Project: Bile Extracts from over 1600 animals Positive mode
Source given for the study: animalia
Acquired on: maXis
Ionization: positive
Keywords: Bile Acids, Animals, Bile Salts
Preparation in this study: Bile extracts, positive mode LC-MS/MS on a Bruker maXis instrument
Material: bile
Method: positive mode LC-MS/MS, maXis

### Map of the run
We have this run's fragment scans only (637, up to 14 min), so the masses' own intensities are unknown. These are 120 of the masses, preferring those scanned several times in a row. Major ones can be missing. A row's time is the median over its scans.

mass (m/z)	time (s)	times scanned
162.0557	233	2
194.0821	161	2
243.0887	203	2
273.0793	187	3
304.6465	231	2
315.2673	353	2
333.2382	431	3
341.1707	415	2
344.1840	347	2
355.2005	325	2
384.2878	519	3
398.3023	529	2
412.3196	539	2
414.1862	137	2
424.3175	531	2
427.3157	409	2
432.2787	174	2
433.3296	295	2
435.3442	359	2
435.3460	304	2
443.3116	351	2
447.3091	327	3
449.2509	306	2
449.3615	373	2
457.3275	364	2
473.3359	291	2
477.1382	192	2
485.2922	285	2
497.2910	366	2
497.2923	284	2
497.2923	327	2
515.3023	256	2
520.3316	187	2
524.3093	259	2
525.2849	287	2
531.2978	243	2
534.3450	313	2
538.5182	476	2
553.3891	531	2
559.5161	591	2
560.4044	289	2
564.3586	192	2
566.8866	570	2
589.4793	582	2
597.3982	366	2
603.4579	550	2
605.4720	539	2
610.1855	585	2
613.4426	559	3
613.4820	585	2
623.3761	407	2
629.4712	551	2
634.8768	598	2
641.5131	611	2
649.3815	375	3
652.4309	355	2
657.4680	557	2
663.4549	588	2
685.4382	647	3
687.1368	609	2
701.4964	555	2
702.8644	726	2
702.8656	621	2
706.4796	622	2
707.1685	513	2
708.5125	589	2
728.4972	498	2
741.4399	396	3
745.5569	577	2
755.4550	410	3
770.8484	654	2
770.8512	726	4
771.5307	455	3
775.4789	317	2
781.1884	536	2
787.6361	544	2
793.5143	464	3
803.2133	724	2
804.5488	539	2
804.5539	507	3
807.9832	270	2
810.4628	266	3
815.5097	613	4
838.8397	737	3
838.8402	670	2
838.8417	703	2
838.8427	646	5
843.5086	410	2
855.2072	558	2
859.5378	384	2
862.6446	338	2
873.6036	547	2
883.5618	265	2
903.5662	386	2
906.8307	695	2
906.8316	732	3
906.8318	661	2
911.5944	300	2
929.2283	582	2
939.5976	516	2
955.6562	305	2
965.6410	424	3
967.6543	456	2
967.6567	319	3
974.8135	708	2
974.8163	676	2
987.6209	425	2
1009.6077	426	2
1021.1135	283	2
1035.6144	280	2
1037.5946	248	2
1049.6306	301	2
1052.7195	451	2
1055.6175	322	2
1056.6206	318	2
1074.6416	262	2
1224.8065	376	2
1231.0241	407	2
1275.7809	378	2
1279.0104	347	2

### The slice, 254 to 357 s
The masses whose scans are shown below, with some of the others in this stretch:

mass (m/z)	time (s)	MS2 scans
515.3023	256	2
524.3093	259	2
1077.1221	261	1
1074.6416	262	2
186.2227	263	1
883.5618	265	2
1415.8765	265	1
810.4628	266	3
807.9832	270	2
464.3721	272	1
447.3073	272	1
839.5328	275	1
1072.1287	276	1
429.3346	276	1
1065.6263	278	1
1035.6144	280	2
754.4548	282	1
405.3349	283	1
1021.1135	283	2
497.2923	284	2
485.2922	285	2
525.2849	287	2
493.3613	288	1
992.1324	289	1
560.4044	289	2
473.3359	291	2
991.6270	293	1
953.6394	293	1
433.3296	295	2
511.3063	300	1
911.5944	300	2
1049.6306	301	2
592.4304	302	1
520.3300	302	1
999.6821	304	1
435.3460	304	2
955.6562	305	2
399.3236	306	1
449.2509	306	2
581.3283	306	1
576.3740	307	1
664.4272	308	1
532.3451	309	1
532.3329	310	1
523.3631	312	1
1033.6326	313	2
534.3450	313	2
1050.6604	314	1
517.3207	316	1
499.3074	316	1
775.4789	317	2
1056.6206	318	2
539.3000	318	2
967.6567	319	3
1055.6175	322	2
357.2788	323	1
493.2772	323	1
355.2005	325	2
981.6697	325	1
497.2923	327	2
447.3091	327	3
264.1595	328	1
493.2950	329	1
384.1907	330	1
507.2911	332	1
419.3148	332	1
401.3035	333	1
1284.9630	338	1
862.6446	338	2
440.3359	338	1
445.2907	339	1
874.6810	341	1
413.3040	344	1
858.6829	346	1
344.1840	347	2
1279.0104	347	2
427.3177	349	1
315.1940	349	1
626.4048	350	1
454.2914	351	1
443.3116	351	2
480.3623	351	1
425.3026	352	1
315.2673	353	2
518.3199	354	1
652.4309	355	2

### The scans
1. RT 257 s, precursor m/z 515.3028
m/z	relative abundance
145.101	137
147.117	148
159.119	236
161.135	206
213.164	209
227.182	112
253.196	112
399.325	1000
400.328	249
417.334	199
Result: Ion formula C27H47O7S+; adduct and structure open. Confidence 1.00. Likely class: Steroids and steroid derivatives.
Peak assignments:
417.334 C27H45O3+ loss of H2O4S
253.196 C19H25+
213.164 C16H21+
161.135 C9H21S+
159.119 C12H15+
147.117 C11H15+
145.101 C11H13+

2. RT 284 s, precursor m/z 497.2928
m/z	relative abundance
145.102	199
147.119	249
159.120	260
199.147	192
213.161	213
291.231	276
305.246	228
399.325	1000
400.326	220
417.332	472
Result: Level 2: CARP toxin | C27H48O8S | [M+H-2H2O]+ | CC(CCCC(CO)COS(=O)(=O)O)C1CCC2C3C(O)CC4CC(O)CCC4(C)C3CC(O)C12C Regioisomers cannot be ruled out by MS2. Belongs to Lipids and lipid-like molecules / Steroids and steroid derivatives.
Peak assignments:
399.325 C27H43O2+ loss of H2O4S
305.246 C20H33O2+
291.231 C19H31O2+
199.147 C15H19+
159.120 C9H19S+
147.119 C11H15+
145.102 C11H13+

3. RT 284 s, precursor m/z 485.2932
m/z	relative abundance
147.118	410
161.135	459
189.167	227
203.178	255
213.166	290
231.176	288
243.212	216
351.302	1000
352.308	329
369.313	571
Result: Tentative composition C26H45O6S+. Confidence 0.84. Likely class: Steroids and steroid derivatives.
Structure candidates, most likely first:
0.08 CCC(CCC(C)C1CCC2C3C(O)CC4CC(O)CCC4(C)C3CC(O)C12C)OS(=O)(=O)O as [M+H-H2O]+ (in silico)
0.04 CCC1C(O)C2C3CCC(C(C)CCCOS(=O)(=O)O)C3(C)CC(O)C2C2(C)CCC(O)CC12 as [M+H-H2O]+
0.04 CC(C)C(CCC(C)C1CCC2C1CCC1C2C(O)CC2CC(=O)CCC21C)OS(=O)(=O)O as [M+H]+
0.84 something else
Peak assignments:
243.212 C18H27+
231.176 C16H23O+
203.178 C15H23+
189.167 C11H25S+
161.135 C12H17+
147.118 C11H15+

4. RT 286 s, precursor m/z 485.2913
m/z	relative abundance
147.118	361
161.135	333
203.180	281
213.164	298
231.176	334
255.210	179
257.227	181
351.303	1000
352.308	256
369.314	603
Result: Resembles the [M+H-H2O]+ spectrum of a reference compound (CC(CCC(CCO)OS(=O)(=O)O)C1CCC2C3C(O)CC4CC(O)CCC4(C)C3CC(O)C12C, m/z 501.2881); the precursor differs by -O. Ion formula C26H45O6S+. The link is tentative.
Peak assignments:
257.227 C19H29+
255.210 C19H27+
231.176 C16H23O+
213.164 C16H21+
203.180 C15H23+
161.135 C12H17+
147.118 C11H15+

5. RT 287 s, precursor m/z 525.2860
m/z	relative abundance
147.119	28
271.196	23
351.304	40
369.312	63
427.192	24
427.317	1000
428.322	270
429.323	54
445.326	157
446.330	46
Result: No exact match. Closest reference: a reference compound, CC(CCC(CCO)OS(=O)(=O)O)C1CCC2C3C(O)CC4CC(O)CCC4(C)C3CC(O)C12C ([M+Na]+ 541.2806), shifted by -15.9949 (-O). That gives C26H46O7S ([M+Na]+). The link is tentative.
Peak assignments:
427.317 C26H44NaO3+ loss of H2O4S

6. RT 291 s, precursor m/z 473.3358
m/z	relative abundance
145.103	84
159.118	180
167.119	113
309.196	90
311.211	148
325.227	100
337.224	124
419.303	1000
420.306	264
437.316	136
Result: Neutral losses: 2 H2O to 437.316. Candidate ion formulas, none certain: C28H45N2O4+ 0.85. Assuming C28H45N2O4+: peaks explained: 437.316 C28H41N2O2+, 325.227 C21H29N2O+, 311.211 C20H27N2O+, 167.119 C9H15N2O+, 159.118 C12H15+, 145.103 C11H13+. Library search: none.

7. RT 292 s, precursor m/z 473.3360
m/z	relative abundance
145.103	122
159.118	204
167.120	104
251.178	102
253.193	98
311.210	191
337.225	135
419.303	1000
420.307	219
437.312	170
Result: Fragments with one fitting formula: 167.120 C9H15N2O+, 159.118 C12H15+. No formula scored well. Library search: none.

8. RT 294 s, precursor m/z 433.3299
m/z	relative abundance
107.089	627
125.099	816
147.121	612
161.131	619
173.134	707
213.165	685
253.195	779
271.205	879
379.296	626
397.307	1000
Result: C27H45O4+; most likely C27H44O4 as [M+H]+. No structure assigned.

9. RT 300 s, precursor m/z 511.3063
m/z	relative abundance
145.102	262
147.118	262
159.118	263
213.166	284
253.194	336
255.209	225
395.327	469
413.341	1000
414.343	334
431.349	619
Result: Ion formula C28H47O6S+; adduct and structure open. Confidence 0.96. Likely class: Steroids and steroid derivatives.
Peak assignments:
413.341 C28H45O2+ loss of H2O4S
255.209 C19H27+
253.194 C19H25+
159.118 C12H15+
147.118 C11H15+
145.102 C11H13+

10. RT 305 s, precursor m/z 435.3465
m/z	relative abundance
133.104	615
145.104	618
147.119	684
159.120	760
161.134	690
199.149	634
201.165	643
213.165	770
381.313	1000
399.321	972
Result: Likely Latimerol, CC(CCCC(CO)CO)C1CCC2C3C(O)CC4CC(O)CCC4(C)C3CC(O)C12C or a close isomer (C27H48O5, [M+H-H2O]+).

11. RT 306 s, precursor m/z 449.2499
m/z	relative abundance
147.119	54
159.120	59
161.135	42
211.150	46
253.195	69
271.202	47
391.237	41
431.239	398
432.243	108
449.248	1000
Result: Neutral losses: H2O to 431.239. No formula scored well. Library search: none.

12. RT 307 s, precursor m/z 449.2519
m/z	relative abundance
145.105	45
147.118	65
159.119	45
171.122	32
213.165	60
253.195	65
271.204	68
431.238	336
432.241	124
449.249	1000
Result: No formula scored well. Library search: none.

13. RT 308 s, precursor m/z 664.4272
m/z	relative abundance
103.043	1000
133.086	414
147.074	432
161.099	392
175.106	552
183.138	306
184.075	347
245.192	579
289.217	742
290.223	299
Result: No formula scored well. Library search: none.

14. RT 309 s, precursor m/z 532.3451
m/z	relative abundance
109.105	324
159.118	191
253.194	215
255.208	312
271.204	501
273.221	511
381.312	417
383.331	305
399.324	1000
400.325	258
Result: No formula scored well. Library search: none.

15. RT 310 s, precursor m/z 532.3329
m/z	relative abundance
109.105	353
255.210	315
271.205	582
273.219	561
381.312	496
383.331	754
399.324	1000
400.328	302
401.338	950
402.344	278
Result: Tentative composition C27H50NO7S+. Another ion of the same compound would help confirm this.

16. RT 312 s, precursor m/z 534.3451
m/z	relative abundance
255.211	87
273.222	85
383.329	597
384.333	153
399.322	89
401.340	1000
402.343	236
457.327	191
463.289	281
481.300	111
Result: C27H52NO7S+; most likely C27H48O7S as [M+NH4]+. No structure assigned.

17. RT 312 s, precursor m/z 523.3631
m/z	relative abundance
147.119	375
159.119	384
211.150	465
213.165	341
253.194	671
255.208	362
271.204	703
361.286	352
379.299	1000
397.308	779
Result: Tentative composition C30H51O7+. Confidence 0.56.
Peak assignments:
397.308 C27H41O2+
379.299 C27H39O+
271.204 C19H27O+
253.194 C19H25+
213.165 C16H21+
211.150 C16H19+
147.119 C11H15+

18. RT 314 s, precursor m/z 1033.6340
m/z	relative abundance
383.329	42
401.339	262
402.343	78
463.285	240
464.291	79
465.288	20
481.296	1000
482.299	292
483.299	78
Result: Appears at about the same time as scan 16, and the two masses fit one molecule, C27H48O7S, as [M+NH4]+ there and [2M+H]+ here. That would make the ion C54H97O14S2+.
Peak assignments:
401.339 C27H45O2+
383.329 C27H43O+

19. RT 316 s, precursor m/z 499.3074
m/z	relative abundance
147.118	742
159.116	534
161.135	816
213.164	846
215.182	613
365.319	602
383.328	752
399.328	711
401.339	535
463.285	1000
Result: Ion formula C27H47O6S+; adduct and structure open. Confidence 0.97. Likely class: Steroids and steroid derivatives.
Peak assignments:
463.285 C27H43O4S+ loss of 2 H2O
401.339 C27H45O2+ loss of H2O4S
213.164 C16H21+
161.135 C9H21S+
147.118 C11H15+

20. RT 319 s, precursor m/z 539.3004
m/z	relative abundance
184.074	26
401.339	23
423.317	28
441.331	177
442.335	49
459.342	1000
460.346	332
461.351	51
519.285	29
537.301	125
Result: C27H48NaO7S+; most likely C27H48O7S as [M+Na]+. No structure assigned. Confidence 0.85. Likely class: Steroids and steroid derivatives.
Peak assignments:
459.342 C27H48NaO4+ loss of SO3

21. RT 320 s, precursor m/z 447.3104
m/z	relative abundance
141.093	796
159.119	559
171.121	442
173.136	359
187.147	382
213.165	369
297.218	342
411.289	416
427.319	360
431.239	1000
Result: Ion formula C27H43O5+; adduct and structure open.

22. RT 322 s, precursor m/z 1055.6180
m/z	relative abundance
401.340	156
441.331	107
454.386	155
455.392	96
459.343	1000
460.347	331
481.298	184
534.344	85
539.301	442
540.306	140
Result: Comes out with scan 20, and the two masses fit one molecule, C27H48O7S, as [M+Na]+ there and [2M+Na]+ here. That would make the ion C54H96NaO14S2+.
Peak assignments:
459.343 C27H48NaO4+

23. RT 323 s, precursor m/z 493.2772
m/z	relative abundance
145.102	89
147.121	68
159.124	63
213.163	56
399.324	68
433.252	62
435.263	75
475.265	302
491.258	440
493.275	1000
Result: Fragments with one fitting formula: 145.102 C11H13+. No formula scored well. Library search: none.

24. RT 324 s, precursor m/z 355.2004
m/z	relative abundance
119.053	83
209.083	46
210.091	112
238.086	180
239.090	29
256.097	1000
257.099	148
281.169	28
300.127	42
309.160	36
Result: Tentative composition C21H27N2O3+. Confidence 0.76.
Peak assignments:
256.097 C15H14NO3+ loss of C6H13N
238.086 C15H12NO2+
210.091 C14H12NO+

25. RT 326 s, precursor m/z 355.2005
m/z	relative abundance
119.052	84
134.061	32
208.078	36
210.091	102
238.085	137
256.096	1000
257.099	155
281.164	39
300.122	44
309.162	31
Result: Tentative composition C21H27N2O3+. Confidence 0.76.
Peak assignments:
256.096 C15H14NO3+ loss of C6H13N
238.085 C15H12NO2+
210.091 C14H12NO+

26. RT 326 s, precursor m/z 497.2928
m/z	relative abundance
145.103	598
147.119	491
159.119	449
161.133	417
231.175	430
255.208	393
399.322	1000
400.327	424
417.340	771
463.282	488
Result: Ion formula C27H45O6S+; adduct and structure open. Confidence 1.00. Likely class: Steroids and steroid derivatives.
Peak assignments:
417.340 C27H45O3+ loss of SO3
231.175 C16H23O+
161.133 C12H17+
159.119 C12H15+
147.119 C8H19S+
145.103 C11H13+

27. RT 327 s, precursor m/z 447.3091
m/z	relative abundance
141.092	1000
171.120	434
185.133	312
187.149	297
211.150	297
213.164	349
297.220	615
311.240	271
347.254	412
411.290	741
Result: Ion formula C27H43O5+; adduct and structure open. Confidence 0.92.
Peak assignments:
411.290 C27H39O3+ loss of 2 H2O
311.240 C22H31O+
297.220 C21H29O+
213.164 C16H21+
211.150 C16H19+
187.149 C14H19+
185.133 C14H17+
141.092 C8H13O2+

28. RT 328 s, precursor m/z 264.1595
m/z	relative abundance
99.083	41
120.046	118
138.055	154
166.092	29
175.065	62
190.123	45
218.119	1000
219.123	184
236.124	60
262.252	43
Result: C15H22NO3+; most likely C15H21NO3 as [M+H]+. No structure assigned. Confidence 0.93.
Peak assignments:
218.119 C13H16NO2+ loss of C2H6O
190.123 C12H16NO+ loss of C3H6O2
138.055 C7H8NO2+
120.046 C7H6NO+

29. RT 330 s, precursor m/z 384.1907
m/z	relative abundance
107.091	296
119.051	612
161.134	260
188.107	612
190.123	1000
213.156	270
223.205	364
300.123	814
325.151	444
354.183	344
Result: Neutral losses: CH2O to 354.183. No formula scored well. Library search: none.

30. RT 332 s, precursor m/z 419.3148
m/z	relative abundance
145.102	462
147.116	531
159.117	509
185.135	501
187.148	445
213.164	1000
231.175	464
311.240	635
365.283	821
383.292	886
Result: Ion formula C26H43O4+; adduct and structure open. Another ion of the same compound would help confirm this. Confidence 0.90.
Peak assignments:
365.283 C26H37O+ loss of 3 H2O
231.175 C16H23O+
213.164 C16H21+
187.148 C14H19+
185.135 C14H17+
159.117 C12H15+
147.116 C11H15+
145.102 C11H13+

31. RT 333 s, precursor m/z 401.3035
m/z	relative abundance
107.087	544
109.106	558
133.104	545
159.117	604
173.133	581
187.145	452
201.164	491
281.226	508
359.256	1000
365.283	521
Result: Ion formula C26H41O3+; adduct and structure open. Confidence 0.98.
Peak assignments:
365.283 C26H37O+ loss of 2 H2O
359.256 C23H35O3+ loss of C3H6
281.226 C21H29+
201.164 C15H21+
173.133 C13H17+
159.117 C12H15+
107.087 C8H11+

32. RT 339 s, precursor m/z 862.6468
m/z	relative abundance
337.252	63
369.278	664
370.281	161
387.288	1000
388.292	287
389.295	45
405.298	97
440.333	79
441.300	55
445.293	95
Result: Tentative composition C50H88NO10+. Another ion of the same compound would help confirm this. Confidence 0.66.
Peak assignments:
441.300 C28H41O4+
440.333 C32H42N+
405.298 C25H41O4+
387.288 C25H39O3+
369.278 C25H37O2+
337.252 C24H33O+

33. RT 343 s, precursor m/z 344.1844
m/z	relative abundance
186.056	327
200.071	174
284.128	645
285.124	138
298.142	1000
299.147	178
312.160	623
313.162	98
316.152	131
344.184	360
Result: Tentative composition C20H26NO4+. Confidence 0.51.
Peak assignments:
344.184 C20H26NO4+ precursor
312.160 C19H22NO3+ loss of CH4O
298.142 C18H20NO3+ loss of C2H6O
284.128 C17H18NO3+ loss of C3H8O
200.071 C12H10NO2+
186.056 C11H8NO2+

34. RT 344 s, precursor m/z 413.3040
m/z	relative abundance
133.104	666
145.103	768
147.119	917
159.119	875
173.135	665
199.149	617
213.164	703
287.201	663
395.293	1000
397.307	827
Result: Level 3: related to the [M+H-2H2O]+ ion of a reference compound, CC(CCCC(CO)C(=O)O)C1CCC2C3C(O)CC4CC(O)CCC4(C)C3CC(O)C12C, with -H2O (-18.0106 Da). Ion formula C27H41O3+. Treat the relationship as a lead only.
Peak assignments:
395.293 C27H39O2+ loss of H2O
287.201 C19H27O2+
213.164 C16H21+
199.149 C15H19+
173.135 C13H17+
159.119 C12H15+
147.119 C11H15+
145.103 C11H13+

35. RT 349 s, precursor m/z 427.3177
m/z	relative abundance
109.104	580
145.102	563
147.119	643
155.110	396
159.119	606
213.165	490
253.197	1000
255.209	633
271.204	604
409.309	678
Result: Ion formula C28H43O3+; adduct and structure open. Confidence 0.99. Likely class: Steroids and steroid derivatives.
Peak assignments:
409.309 C28H41O2+ loss of H2O
271.204 C19H27O+
255.209 C19H27+
253.197 C19H25+
213.165 C16H21+
159.119 C12H15+
145.102 C11H13+

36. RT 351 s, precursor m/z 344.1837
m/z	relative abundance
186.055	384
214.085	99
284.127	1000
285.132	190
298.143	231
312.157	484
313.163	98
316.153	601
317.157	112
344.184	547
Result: Tentative composition C20H26NO4+. Confidence 0.51.
Peak assignments:
344.184 C20H26NO4+ precursor
316.153 C18H22NO4+ loss of C2H4
298.143 C18H20NO3+ loss of C2H6O
284.127 C17H18NO3+ loss of C3H8O
214.085 C13H12NO2+
186.055 C11H8NO2+

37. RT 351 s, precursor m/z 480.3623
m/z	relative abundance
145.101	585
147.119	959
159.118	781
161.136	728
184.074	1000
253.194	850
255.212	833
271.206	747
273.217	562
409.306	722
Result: Fragments with one fitting formula: 159.118 C12H15+. No formula scored well. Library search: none.

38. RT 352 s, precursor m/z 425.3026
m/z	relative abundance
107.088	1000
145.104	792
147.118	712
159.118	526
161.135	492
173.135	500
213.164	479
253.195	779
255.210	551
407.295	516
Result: Neutral losses: H2O to 407.295. Fragments with one fitting formula: 159.118 C12H15+. No formula scored well. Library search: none.

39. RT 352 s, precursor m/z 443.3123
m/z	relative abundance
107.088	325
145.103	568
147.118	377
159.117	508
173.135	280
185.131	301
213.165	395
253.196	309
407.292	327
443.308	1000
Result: Neutral losses: 2 H2O to 407.292. Fragments with one fitting formula: 147.118 C11H15+. Candidate ion formulas, none certain: C26H44NaO4+ 0.11. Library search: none.

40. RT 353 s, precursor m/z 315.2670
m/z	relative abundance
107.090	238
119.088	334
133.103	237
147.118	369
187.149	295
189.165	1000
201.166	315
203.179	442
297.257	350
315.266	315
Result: Tentative composition C22H35O+. Another ion of the same compound would help confirm this. Confidence 0.53.
Peak assignments:
315.266 C22H35O+ precursor
297.257 C22H33+ loss of H2O
203.179 C15H23+
201.166 C15H21+
189.165 C14H21+
187.149 C14H19+
147.118 C11H15+
133.103 C10H13+

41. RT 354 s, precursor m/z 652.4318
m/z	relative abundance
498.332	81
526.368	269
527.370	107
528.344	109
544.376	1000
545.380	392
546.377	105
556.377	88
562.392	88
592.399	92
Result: Candidate ion formulas, none certain: C38H58N3O6+ 0.16. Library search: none.

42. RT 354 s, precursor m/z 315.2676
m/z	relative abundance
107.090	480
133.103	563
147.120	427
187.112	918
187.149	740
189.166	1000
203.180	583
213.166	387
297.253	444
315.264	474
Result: Level 4: C22H35O+.
Peak assignments:
213.166 C16H21+
203.180 C15H23+
189.166 C14H21+
187.149 C14H19+
187.112 C13H15O+

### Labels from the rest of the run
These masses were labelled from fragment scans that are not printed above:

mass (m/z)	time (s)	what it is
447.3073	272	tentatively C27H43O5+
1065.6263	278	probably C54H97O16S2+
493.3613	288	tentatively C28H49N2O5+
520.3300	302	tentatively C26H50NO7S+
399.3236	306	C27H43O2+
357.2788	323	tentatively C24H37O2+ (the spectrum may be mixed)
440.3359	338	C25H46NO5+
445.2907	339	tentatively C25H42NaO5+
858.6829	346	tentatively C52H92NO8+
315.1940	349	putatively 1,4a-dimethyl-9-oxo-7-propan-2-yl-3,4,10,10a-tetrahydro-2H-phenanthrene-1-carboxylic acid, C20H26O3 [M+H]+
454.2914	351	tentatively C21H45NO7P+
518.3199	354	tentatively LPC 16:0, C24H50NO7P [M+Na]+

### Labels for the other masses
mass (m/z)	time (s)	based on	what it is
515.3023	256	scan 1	C27H47O7S+
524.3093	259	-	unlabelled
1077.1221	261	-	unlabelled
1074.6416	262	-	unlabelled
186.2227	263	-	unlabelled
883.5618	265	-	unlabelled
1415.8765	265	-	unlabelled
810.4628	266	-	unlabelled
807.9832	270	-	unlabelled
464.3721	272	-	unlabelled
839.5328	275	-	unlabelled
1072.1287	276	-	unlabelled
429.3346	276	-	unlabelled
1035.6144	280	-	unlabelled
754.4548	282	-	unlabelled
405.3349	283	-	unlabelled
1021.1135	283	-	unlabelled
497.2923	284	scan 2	putatively CARP toxin, C27H48O8S [M+H-2H2O]+
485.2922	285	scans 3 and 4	tentatively C26H45O6S+
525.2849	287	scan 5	probably C26H46O7S [M+Na]+
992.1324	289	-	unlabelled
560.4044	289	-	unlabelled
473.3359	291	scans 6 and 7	unlabelled
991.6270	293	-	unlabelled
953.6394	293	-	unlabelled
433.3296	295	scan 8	probably C27H44O4 [M+H]+
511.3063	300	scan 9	C28H47O6S+
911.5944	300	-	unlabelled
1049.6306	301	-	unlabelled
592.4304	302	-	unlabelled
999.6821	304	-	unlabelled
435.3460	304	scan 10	likely Latimerol or an isomer, C27H48O5 [M+H-H2O]+
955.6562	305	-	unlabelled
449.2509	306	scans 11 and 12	unlabelled
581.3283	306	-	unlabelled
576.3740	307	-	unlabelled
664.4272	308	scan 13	unlabelled
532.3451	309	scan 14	unlabelled
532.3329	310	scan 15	tentatively C27H50NO7S+
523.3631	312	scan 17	tentatively C30H51O7+
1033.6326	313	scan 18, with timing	probably [2M+H]+ of the molecule that gives 534.3450 (C27H48O7S)
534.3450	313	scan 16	probably C27H48O7S [M+NH4]+
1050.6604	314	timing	probably [2M+NH4]+ of the molecule that gives 534.3450 (C27H48O7S)
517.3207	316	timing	probably [M+H]+ of the molecule that gives 534.3450 (C27H48O7S)
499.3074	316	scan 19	C27H47O6S+
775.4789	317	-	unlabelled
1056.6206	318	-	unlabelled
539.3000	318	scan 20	probably C27H48O7S [M+Na]+
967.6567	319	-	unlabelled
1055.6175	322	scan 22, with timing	probably [2M+Na]+ of the molecule that gives 539.3000 (C27H48O7S)
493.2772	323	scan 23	unlabelled
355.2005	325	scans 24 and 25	tentatively C21H27N2O3+
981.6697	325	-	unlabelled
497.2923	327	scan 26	C27H45O6S+
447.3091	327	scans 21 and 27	probably C27H43O5+
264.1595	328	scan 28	probably C15H21NO3 [M+H]+
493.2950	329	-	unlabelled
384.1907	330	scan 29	unlabelled
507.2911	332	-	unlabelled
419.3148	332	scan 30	probably C26H43O4+
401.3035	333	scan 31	C26H41O3+
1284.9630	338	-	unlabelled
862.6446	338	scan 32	tentatively C50H88NO10+
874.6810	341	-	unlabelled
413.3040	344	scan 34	C27H41O3+
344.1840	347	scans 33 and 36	tentatively C20H26NO4+
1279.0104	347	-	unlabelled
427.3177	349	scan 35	C28H43O3+
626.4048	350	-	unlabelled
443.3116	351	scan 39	unlabelled
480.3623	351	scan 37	unlabelled
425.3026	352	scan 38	unlabelled
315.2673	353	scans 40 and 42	tentatively C22H35O+
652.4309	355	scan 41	unlabelled

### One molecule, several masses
- At 313 s, 4 masses probably come from one molecule, C27H48O7S: 534.3450 [M+NH4]+, 517.3207 [M+H]+, 1033.6326 [2M+H]+ and 1050.6604 [2M+NH4]+.
- At 318 s, 2 masses probably come from one molecule, C27H48O7S: 539.3000 [M+Na]+ and 1055.6175 [2M+Na]+.